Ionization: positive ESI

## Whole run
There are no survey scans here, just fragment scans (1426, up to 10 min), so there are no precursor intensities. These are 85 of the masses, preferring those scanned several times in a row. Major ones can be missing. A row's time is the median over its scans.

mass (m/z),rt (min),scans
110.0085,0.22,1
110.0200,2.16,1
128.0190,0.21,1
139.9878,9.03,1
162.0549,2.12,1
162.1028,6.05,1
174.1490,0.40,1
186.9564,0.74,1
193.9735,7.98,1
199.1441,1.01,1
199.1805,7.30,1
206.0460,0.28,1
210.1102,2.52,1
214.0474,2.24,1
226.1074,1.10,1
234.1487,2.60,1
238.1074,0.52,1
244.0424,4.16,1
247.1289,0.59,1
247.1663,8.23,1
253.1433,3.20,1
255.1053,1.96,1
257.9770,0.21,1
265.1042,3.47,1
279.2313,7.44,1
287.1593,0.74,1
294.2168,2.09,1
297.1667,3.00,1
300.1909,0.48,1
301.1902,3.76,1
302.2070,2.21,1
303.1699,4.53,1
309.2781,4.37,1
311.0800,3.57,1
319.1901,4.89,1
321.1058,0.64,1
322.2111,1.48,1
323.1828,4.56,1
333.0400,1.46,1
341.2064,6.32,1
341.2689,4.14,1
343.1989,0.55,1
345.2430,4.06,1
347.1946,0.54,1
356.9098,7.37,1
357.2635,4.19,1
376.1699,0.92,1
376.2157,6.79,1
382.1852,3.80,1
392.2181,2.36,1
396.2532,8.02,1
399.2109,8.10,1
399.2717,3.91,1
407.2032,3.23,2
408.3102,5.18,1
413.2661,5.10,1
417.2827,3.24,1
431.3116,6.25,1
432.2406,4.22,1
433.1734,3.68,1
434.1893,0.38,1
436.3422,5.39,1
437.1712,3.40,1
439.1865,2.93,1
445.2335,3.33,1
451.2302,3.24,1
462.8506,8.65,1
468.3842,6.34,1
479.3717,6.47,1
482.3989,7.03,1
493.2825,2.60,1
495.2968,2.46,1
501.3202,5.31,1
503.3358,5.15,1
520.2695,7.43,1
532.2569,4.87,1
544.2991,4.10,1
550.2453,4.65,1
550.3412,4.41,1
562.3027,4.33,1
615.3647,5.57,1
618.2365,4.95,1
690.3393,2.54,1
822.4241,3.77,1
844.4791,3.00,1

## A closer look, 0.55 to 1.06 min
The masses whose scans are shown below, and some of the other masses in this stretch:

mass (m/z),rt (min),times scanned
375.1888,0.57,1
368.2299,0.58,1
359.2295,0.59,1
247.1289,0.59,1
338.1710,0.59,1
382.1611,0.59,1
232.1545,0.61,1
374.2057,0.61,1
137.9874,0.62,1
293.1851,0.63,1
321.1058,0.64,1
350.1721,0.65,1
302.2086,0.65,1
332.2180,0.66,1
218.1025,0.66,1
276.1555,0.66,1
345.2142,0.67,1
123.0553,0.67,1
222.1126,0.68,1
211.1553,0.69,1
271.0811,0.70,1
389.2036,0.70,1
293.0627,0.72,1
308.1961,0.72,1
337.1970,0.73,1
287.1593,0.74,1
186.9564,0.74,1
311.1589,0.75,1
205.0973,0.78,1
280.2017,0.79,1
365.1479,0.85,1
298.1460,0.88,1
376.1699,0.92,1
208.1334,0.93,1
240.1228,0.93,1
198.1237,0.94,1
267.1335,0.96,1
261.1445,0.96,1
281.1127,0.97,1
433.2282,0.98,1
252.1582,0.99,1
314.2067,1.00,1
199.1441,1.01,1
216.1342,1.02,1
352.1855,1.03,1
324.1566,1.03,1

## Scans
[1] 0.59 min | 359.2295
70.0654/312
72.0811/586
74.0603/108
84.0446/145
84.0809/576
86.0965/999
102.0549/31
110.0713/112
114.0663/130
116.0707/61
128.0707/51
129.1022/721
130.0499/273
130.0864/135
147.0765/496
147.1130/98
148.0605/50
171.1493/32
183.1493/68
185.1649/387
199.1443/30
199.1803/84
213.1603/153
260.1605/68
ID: Ion C16H31N4O5+, likely [M+H]+ of C16H30N4O5; structure open. Class: Polypeptides.
Fragment ions:
  70.0654 C4H8N+
  72.0811 C4H10N+
  74.0603 C3H8NO+
  84.0446 C4H6NO+
  84.0809 C5H10N+
  86.0965 C5H12N+
  110.0713 C5H8N3+
  114.0663 C4H8N3O+
  116.0707 C5H10NO2+
  128.0707 C6H10NO2+
  129.1022 C6H13N2O+
  130.0499 C5H8NO3+
  130.0864 C6H12NO2+
  147.0765 C5H11N2O3+
  147.1130 C6H15N2O2+
  148.0605 C5H10NO4+
  183.1493 C10H19N2O+
  185.1649 C10H21N2O+
  199.1803 C11H23N2O+
  213.1603 C11H21N2O2+
  260.1605 C11H22N3O4+ (loss of C5H9NO)

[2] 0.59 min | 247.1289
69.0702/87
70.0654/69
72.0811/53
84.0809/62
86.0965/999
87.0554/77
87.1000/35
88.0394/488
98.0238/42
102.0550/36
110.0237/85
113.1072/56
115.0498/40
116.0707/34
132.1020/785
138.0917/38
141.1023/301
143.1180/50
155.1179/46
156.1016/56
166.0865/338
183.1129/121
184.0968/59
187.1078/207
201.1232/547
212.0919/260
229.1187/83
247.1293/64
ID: C10H18N2O5, seen as [M+H]+. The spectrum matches aspartylleucine, CC(C)CC(NC(=O)C(N)CC(=O)O)C(=O)O (MSI level 2). Stereochemistry is not determined. (Carboxylic acids and derivatives).
Fragment ions:
  69.0702 C5H9+
  70.0654 C4H8N+
  72.0811 C4H10N+
  84.0809 C5H10N+
  86.0965 C5H12N+
  87.0554 C3H7N2O+
  88.0394 C3H6NO2+
  98.0238 C4H4NO2+
  110.0237 C5H4NO2+
  113.1072 C6H13N2+
  115.0498 C4H7N2O2+
  116.0707 C5H10NO2+
  132.1020 C6H14NO2+
  141.1023 C7H13N2O+
  143.1180 C7H15N2O+
  155.1179 C8H15N2O+ (loss of C2H4O4)
  156.1016 C8H14NO2+ (loss of C2H5NO3)
  166.0865 C9H12NO2+
  183.1129 C9H15N2O2+ (loss of CH2O2 + H2O)
  184.0968 C9H14NO3+ (loss of CH5NO2)
  187.1078 C8H15N2O3+ (loss of C2H4O2)
  201.1232 C9H17N2O3+ (loss of CH2O2)
  212.0919 C10H14NO4+ (loss of H2O + NH3)
  229.1187 C10H17N2O4+ (loss of H2O)
  247.1293 C10H19N2O5+ (precursor)

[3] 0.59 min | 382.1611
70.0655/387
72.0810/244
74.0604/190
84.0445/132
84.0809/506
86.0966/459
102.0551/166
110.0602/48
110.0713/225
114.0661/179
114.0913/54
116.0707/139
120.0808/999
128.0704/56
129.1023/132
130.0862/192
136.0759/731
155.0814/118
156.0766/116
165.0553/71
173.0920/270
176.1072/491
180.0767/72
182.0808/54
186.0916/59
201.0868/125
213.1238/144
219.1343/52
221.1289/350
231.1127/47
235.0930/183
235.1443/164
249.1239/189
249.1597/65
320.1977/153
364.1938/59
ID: Tentatively Ala-Glu-Tyr, CC(N)C(=O)NC(CCC(=O)O)C(=O)NC(Cc1ccc(O)cc1)C(=O)O or a related isomer (C17H23N3O7, [M+H]+).
Ranked candidates for C17H23N3O7 [M+H]+:
  Ala-Glu-Tyr, CC(N)C(=O)NC(CCC(=O)O)C(=O)NC(Cc1ccc(O)cc1)C(=O)O 11%
  none of these 89%
Fragment ions:
  70.0655 C4H8N+
  72.0810 C4H10N+
  74.0604 C3H8NO+
  84.0445 C4H6NO+
  84.0809 C5H10N+
  86.0966 C5H12N+
  102.0551 C4H8NO2+
  110.0602 C6H8NO+
  110.0713 C5H8N3+
  114.0661 C4H8N3O+
  114.0913 C6H12NO+
  116.0707 C5H10NO2+
  120.0808 C8H10N+
  128.0704 C6H10NO2+
  129.1023 C6H13N2O+
  130.0862 C6H12NO2+
  136.0759 C8H10NO+
  155.0814 C7H11N2O2+
  156.0766 C6H10N3O2+
  165.0553 C9H9O3+
  173.0920 C7H13N2O3+
  176.1072 C11H14NO+
  180.0767 C8H10N3O2+
  182.0808 C9H12NO3+
  186.0916 C12H12NO+
  201.0868 C8H13N2O4+
  213.1238 C10H17N2O3+
  219.1343 C9H19N2O4+
  221.1289 C12H17N2O2+
  231.1127 C13H15N2O2+
  235.0930 C8H15N2O6+
  235.1443 C13H19N2O2+
  249.1239 C13H17N2O3+
  249.1597 C14H21N2O2+

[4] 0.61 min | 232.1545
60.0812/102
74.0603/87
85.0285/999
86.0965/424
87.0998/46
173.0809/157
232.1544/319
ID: Level 3: CAR 4:0 | C11H21NO4 | [M+H]+. The spectrum gives chain length, not branching or attachment site.
Fragment ions:
  60.0812 C3H10N+
  74.0603 C3H8NO+
  85.0285 C4H5O2+
  86.0965 C5H12N+
  173.0809 C8H13O4+ (loss of C3H9N)
  232.1544 C11H22NO4+ (precursor)

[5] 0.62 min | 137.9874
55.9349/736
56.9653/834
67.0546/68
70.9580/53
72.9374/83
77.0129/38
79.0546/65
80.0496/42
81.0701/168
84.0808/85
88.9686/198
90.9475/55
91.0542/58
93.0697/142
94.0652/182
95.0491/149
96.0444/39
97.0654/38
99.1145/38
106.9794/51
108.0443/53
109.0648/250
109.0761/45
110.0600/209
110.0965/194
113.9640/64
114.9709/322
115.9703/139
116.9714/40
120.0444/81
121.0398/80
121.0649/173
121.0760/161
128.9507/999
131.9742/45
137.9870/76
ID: Reads as inorganic or metal-containing ion.

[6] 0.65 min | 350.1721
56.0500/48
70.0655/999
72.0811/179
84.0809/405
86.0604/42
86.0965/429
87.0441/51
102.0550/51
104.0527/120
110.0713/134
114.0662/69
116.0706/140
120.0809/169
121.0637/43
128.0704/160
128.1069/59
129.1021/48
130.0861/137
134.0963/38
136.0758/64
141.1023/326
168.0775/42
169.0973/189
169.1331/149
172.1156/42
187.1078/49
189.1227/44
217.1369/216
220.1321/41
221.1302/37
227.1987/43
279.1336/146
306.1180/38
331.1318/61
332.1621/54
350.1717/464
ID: Ion C17H24N3O5+, likely [M+H]+ of C17H23N3O5; structure open.
Ranked candidates for C17H23N3O5 [M+H]+:
  Ala-Pro-Tyr, CC(N)C(=O)N1CCCC1C(=O)NC(Cc1ccc(O)cc1)C(=O)O 10%
  none of these 90%
Fragment ions:
  56.0500 C3H6N+
  70.0655 C4H8N+
  72.0811 C4H10N+
  84.0809 C5H10N+
  86.0604 C4H8NO+
  86.0965 C5H12N+
  87.0441 C4H7O2+
  102.0550 C4H8NO2+
  110.0713 C5H8N3+
  114.0662 C4H8N3O+
  116.0706 C5H10NO2+
  120.0809 C8H10N+
  128.0704 C6H10NO2+
  128.1069 C7H14NO+
  129.1021 C6H13N2O+
  130.0861 C6H12NO2+
  136.0758 C8H10NO+
  141.1023 C7H13N2O+
  168.0775 C7H10N3O2+
  169.0973 C8H13N2O2+
  169.1331 C9H17N2O+
  187.1078 C8H15N2O3+
  189.1227 C8H17N2O3+
  220.1321 C13H18NO2+
  279.1336 C14H19N2O4+ (loss of C3H5NO)
  332.1621 C17H22N3O4+ (loss of H2O)
  350.1717 C17H24N3O5+ (precursor)

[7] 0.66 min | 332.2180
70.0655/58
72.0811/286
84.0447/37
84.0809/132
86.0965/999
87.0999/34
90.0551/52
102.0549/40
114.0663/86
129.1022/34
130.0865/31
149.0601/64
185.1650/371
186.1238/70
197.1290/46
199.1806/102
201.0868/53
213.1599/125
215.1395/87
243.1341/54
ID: Ion C15H30N3O5+, likely [M+H]+ of C15H29N3O5; structure open.
Ranked candidates for C15H29N3O5 [M+H]+:
  Leu-Val-Thr, CC(C)CC(N)C(=O)NC(C(=O)NC(C(=O)O)C(C)O)C(C)C 9%
  Ile-Val-Thr, CCC(C)C(N)C(=O)NC(C(=O)NC(C(=O)O)C(C)O)C(C)C 3%
  none of these 88%
Fragment ions:
  70.0655 C4H8N+
  72.0811 C4H10N+
  84.0809 C5H10N+
  86.0965 C5H12N+
  90.0551 C3H8NO2+
  102.0549 C4H8NO2+
  114.0663 C4H8N3O+
  149.0601 C9H9O2+
  185.1650 C10H21N2O+
  186.1238 C8H16N3O2+
  197.1290 C10H17N2O2+
  199.1806 C11H23N2O+
  201.0868 C8H13N2O4+
  213.1599 C11H21N2O2+
  215.1395 C10H19N2O3+
  243.1341 C11H19N2O4+ (loss of C4H11NO)

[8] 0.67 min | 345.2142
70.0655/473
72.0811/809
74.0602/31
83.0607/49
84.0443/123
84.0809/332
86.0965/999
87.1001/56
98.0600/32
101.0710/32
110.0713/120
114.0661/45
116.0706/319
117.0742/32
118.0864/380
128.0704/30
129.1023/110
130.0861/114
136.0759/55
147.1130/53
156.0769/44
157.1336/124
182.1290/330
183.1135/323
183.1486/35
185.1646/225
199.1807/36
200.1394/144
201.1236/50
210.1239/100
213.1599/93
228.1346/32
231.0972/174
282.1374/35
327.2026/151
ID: Ion C15H29N4O5+, likely [M+H]+ of C15H28N4O5; structure open.
Fragment ions:
  70.0655 C4H8N+
  72.0811 C4H10N+
  83.0607 C4H7N2+
  84.0443 C4H6NO+
  84.0809 C5H10N+
  86.0965 C5H12N+
  110.0713 C5H8N3+
  114.0661 C4H8N3O+
  116.0706 C5H10NO2+
  118.0864 C5H12NO2+
  129.1023 C6H13N2O+
  130.0861 C6H12NO2+
  136.0759 C8H10NO+
  147.1130 C6H15N2O2+
  156.0769 C6H10N3O2+
  157.1336 C8H17N2O+
  182.1290 C9H16N3O+
  183.1135 C9H15N2O2+
  185.1646 C10H21N2O+
  200.1394 C9H18N3O2+
  201.1236 C9H17N2O3+
  210.1239 C10H16N3O2+
  213.1599 C11H21N2O2+
  231.0972 C9H15N2O5+
  327.2026 C15H27N4O4+ (loss of H2O)

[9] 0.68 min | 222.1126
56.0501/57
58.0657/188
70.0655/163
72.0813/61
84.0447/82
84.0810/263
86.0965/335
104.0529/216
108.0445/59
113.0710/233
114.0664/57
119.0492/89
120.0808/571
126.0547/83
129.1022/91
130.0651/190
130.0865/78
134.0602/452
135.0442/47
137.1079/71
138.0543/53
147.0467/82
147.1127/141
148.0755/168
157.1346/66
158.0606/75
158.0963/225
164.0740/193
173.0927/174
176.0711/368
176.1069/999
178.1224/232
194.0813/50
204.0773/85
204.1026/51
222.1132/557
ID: Ion C12H16NO3+, likely [M+H]+ of C12H15NO3; structure open.
Fragment ions:
  56.0501 C3H6N+
  58.0657 C3H8N+
  70.0655 C4H8N+
  72.0813 C4H10N+
  84.0447 C4H6NO+
  84.0810 C5H10N+
  86.0965 C5H12N+
  108.0445 C6H6NO+
  119.0492 C8H7O+
  120.0808 C8H10N+
  126.0547 C6H8NO2+ (loss of C6H8O)
  130.0651 C9H8N+ (loss of C3H8O3)
  130.0865 C6H12NO2+ (loss of C6H4O)
  134.0602 C8H8NO+ (loss of C4H8O2)
  135.0442 C8H7O2+ (loss of C4H9NO)
  138.0543 C7H8NO2+ (loss of C5H8O)
  148.0755 C9H10NO+ (loss of C3H6O2)
  158.0606 C10H8NO+
  158.0963 C11H12N+ (loss of CH2O2 + H2O)
  176.0711 C10H10NO2+ (loss of C2H6O)
  176.1069 C11H14NO+ (loss of CH2O2)
  178.1224 C11H16NO+ (loss of CO2)
  194.0813 C10H12NO3+ (loss of C2H4)
  204.1026 C12H14NO2+ (loss of H2O)
  222.1132 C12H16NO3+ (precursor)

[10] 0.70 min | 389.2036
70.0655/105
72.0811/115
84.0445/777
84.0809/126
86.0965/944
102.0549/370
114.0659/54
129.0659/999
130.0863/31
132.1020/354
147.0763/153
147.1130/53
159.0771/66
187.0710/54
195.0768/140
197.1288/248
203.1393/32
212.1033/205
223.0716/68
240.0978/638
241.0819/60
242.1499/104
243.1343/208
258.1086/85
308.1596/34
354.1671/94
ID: Ion C16H29N4O7+, likely [M+H]+ of C16H28N4O7; structure open.
Ranked candidates for C16H28N4O7 [M+H]+:
  Gln-Glu-Ile, CCC(C)C(NC(=O)C(CCC(=O)O)NC(=O)C(N)CCC(N)=O)C(=O)O 6%
  Glu-Gln-Ile, CCC(C)C(NC(=O)C(CCC(N)=O)NC(=O)C(N)CCC(=O)O)C(=O)O 4%
  none of these 90%
Fragment ions:
  70.0655 C4H8N+
  72.0811 C4H10N+
  84.0445 C4H6NO+
  84.0809 C5H10N+
  86.0965 C5H12N+
  102.0549 C4H8NO2+
  114.0659 C4H8N3O+
  129.0659 C5H9N2O2+
  132.1020 C6H14NO2+
  147.0763 C5H11N2O3+
  147.1130 C6H15N2O2+
  159.0771 C6H11N2O3+
  187.0710 C7H11N2O4+
  195.0768 C9H11N2O3+
  197.1288 C10H17N2O2+
  212.1033 C9H14N3O3+
  240.0978 C10H14N3O4+
  241.0819 C10H13N2O5+
  242.1499 C11H20N3O3+
  243.1343 C11H19N2O4+
  258.1086 C10H16N3O5+
  354.1671 C16H24N3O6+ (loss of H2O + NH3)

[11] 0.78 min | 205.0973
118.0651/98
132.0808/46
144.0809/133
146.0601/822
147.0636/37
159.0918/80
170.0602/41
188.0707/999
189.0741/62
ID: Putatively Tryptophan (C11H12N2O2, [M+H]+): NC(Cc1c[nH]c2ccccc12)C(=O)O Alternative with the same formula: O=C(O)CNCc1c[nH]c2ccccc12. (Indoles and derivatives).
Fragment ions:
  118.0651 C8H8N+ (loss of C3H5NO2)
  132.0808 C9H10N+ (loss of C2H3NO2)
  144.0809 C10H10N+ (loss of CH3NO2)
  146.0601 C9H8NO+ (loss of C2H5NO)
  159.0918 C10H11N2+ (loss of CH2O2)
  170.0602 C11H8NO+ (loss of H2O + NH3)
  188.0707 C11H10NO2+ (loss of NH3)

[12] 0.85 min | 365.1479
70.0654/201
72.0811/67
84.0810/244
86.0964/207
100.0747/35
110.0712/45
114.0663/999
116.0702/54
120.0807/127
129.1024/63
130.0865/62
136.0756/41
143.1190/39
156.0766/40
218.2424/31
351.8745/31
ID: Tentative composition C16H21N4O6+.
Fragment ions:
  70.0654 C4H8N+
  72.0811 C4H10N+
  84.0810 C5H10N+
  86.0964 C5H12N+
  110.0712 C5H8N3+
  114.0663 C4H8N3O+
  120.0807 C8H10N+
  129.1024 C6H13N2O+
  130.0865 C6H12NO2+
  136.0756 C8H10NO+

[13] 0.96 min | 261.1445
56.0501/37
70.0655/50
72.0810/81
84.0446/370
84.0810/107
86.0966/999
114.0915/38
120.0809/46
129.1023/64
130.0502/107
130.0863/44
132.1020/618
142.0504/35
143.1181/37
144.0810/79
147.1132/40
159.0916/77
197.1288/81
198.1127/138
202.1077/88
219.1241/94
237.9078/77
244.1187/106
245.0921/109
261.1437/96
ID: Level 3: C11H20N2O5 | [M+H]+ | gamma-Glutamylleucine or isomer | CC(C)CC(N=C(O)CCC(N)C(=O)O)C(=O)O. Compound class: Organic acids and derivatives > Carboxylic acids and derivatives.
Fragment ions:
  56.0501 C3H6N+
  84.0446 C4H6NO+
  86.0966 C5H12N+
  130.0502 C5H8NO3+
  132.1020 C6H14NO2+
  142.0504 C6H8NO3+
  198.1127 C10H16NO3+ (loss of CH5NO2)
  244.1187 C11H18NO5+ (loss of NH3)
  261.1437 C11H21N2O5+ (precursor)

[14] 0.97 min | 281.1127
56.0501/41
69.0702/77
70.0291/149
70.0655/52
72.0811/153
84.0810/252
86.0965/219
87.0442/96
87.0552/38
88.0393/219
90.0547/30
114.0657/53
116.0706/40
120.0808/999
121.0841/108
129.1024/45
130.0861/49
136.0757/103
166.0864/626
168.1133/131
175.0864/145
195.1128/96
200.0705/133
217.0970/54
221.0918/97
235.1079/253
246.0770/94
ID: C13H16N2O5, [M+H]+: Asp-Phe or an isomer (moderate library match). C(N)(CC(=O)O)C(O)=NC(Cc1ccccc1)C(=O)O. Compound class: Carboxylic acids and derivatives.
Fragment ions:
  70.0291 C3H4NO+
  88.0393 C3H6NO2+
  120.0808 C8H10N+
  166.0864 C9H12NO2+
  175.0864 C10H11N2O+
  200.0705 C12H10NO2+
  217.0970 C12H13N2O2+ (loss of CH2O2 + H2O)
  221.0918 C11H13N2O3+ (loss of C2H4O2)
  235.1079 C12H15N2O3+ (loss of CH2O2)
  246.0770 C13H12NO4+ (loss of H2O + NH3)

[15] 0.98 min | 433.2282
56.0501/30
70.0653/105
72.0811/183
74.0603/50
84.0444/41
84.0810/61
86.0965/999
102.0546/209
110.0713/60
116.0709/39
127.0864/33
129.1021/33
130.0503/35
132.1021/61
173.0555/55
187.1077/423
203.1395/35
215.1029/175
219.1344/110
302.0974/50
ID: Ion C18H33N4O8+, likely [M+H]+ of C18H32N4O8; structure open. Class: Polypeptides.
Ranked candidates for C18H32N4O8 [M+H]+:
  CCC(C)C(NC(=O)C(NC(=O)C(N)CC(=O)O)C(C)C)C(=O)NC(CO)C(=O)O (in silico) 6%
  CC(C)CC(NC(=O)C(NC(=O)C(N)CC(=O)O)C(C)C)C(=O)NC(CO)C(=O)O (in silico) 4%
  none of these 90%
Fragment ions:
  70.0653 C4H8N+
  72.0811 C4H10N+
  74.0603 C3H8NO+
  84.0444 C4H6NO+
  84.0810 C5H10N+
  86.0965 C5H12N+
  102.0546 C4H8NO2+
  110.0713 C5H8N3+
  132.1021 C6H14NO2+
  173.0555 C6H9N2O4+
  187.1077 C8H15N2O3+
  215.1029 C9H15N2O4+
  219.1344 C9H19N2O4+
  302.0974 C11H16N3O7+

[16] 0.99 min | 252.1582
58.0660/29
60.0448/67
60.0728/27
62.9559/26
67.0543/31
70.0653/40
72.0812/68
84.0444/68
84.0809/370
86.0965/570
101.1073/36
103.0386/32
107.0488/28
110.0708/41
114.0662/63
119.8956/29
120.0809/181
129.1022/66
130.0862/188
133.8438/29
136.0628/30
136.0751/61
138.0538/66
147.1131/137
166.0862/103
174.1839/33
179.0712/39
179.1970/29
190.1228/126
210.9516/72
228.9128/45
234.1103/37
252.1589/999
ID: Tentative composition C14H22NO3+. A better scan would help confirm this.
Fragment ions:
  58.0660 C3H8N+
  60.0448 C2H6NO+
  67.0543 C5H7+
  70.0653 C4H8N+
  72.0812 C4H10N+
  84.0444 C4H6NO+
  84.0809 C5H10N+
  86.0965 C5H12N+
  103.0386 C4H7O3+
  107.0488 C7H7O+
  120.0809 C8H10N+
  130.0862 C6H12NO2+
  136.0751 C8H10NO+
  166.0862 C9H12NO2+ (loss of C5H10O)
  179.0712 C10H11O3+ (loss of C4H11N)
  190.1228 C12H16NO+ (loss of C2H6O2)
  252.1589 C14H22NO3+ (precursor)

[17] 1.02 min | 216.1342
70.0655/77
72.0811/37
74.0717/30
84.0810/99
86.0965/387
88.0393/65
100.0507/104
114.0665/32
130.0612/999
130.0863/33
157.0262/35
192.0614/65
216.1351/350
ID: Tentative composition C9H18N3O3+. This ion alone may not settle the call.
Fragment ions:
  70.0655 C4H8N+
  84.0810 C5H10N+
  86.0965 C5H12N+
  88.0393 C3H6NO2+
  100.0507 C3H6N3O+
  130.0612 C4H8N3O2+ (loss of C5H10O)
  216.1351 C9H18N3O3+ (precursor)

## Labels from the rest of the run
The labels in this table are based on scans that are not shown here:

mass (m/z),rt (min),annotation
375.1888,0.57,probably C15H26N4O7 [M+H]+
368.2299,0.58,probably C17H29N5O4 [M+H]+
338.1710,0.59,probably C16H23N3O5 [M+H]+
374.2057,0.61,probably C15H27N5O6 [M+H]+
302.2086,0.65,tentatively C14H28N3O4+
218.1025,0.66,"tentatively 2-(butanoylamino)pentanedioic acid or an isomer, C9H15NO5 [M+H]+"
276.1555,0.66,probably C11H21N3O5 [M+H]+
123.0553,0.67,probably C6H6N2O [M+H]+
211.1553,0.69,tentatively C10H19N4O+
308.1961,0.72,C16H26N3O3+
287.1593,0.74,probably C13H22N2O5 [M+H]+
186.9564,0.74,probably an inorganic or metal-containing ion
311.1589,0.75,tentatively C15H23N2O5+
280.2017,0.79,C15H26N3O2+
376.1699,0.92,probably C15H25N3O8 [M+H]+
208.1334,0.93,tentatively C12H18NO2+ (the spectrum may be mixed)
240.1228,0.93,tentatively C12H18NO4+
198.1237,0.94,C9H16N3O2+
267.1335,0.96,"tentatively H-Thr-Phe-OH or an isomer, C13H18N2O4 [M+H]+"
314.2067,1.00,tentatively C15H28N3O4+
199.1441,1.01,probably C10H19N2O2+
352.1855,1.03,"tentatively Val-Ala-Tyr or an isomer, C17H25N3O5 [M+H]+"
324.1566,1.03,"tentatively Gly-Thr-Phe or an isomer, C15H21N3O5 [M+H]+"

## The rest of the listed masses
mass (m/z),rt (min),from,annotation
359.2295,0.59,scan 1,probably C16H30N4O5 [M+H]+
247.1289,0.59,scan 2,"putatively aspartylleucine or an isomer, C10H18N2O5 [M+H]+"
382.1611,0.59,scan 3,"tentatively Ala-Glu-Tyr or an isomer, C17H23N3O7 [M+H]+"
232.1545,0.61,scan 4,"CAR 4:0, C11H21NO4 [M+H]+"
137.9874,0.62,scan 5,probably an inorganic or metal-containing ion
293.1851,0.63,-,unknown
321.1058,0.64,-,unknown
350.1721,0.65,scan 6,probably C17H23N3O5 [M+H]+
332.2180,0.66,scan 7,probably C15H29N3O5 [M+H]+
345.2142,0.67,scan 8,probably C15H28N4O5 [M+H]+
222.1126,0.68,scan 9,probably C12H15NO3 [M+H]+
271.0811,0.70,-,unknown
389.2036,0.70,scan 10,probably C16H28N4O7 [M+H]+
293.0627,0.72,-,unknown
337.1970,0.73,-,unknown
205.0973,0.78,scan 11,"putatively Tryptophan or an isomer, C11H12N2O2 [M+H]+"
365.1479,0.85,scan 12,tentatively C16H21N4O6+
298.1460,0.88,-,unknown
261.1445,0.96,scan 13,"tentatively gamma-Glutamylleucine or an isomer, C11H20N2O5 [M+H]+"
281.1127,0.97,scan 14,"tentatively Asp-Phe or an isomer, C13H16N2O5 [M+H]+"
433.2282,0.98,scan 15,probably C18H32N4O8 [M+H]+
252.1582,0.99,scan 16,tentatively C14H22NO3+
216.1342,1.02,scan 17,tentatively C9H18N3O3+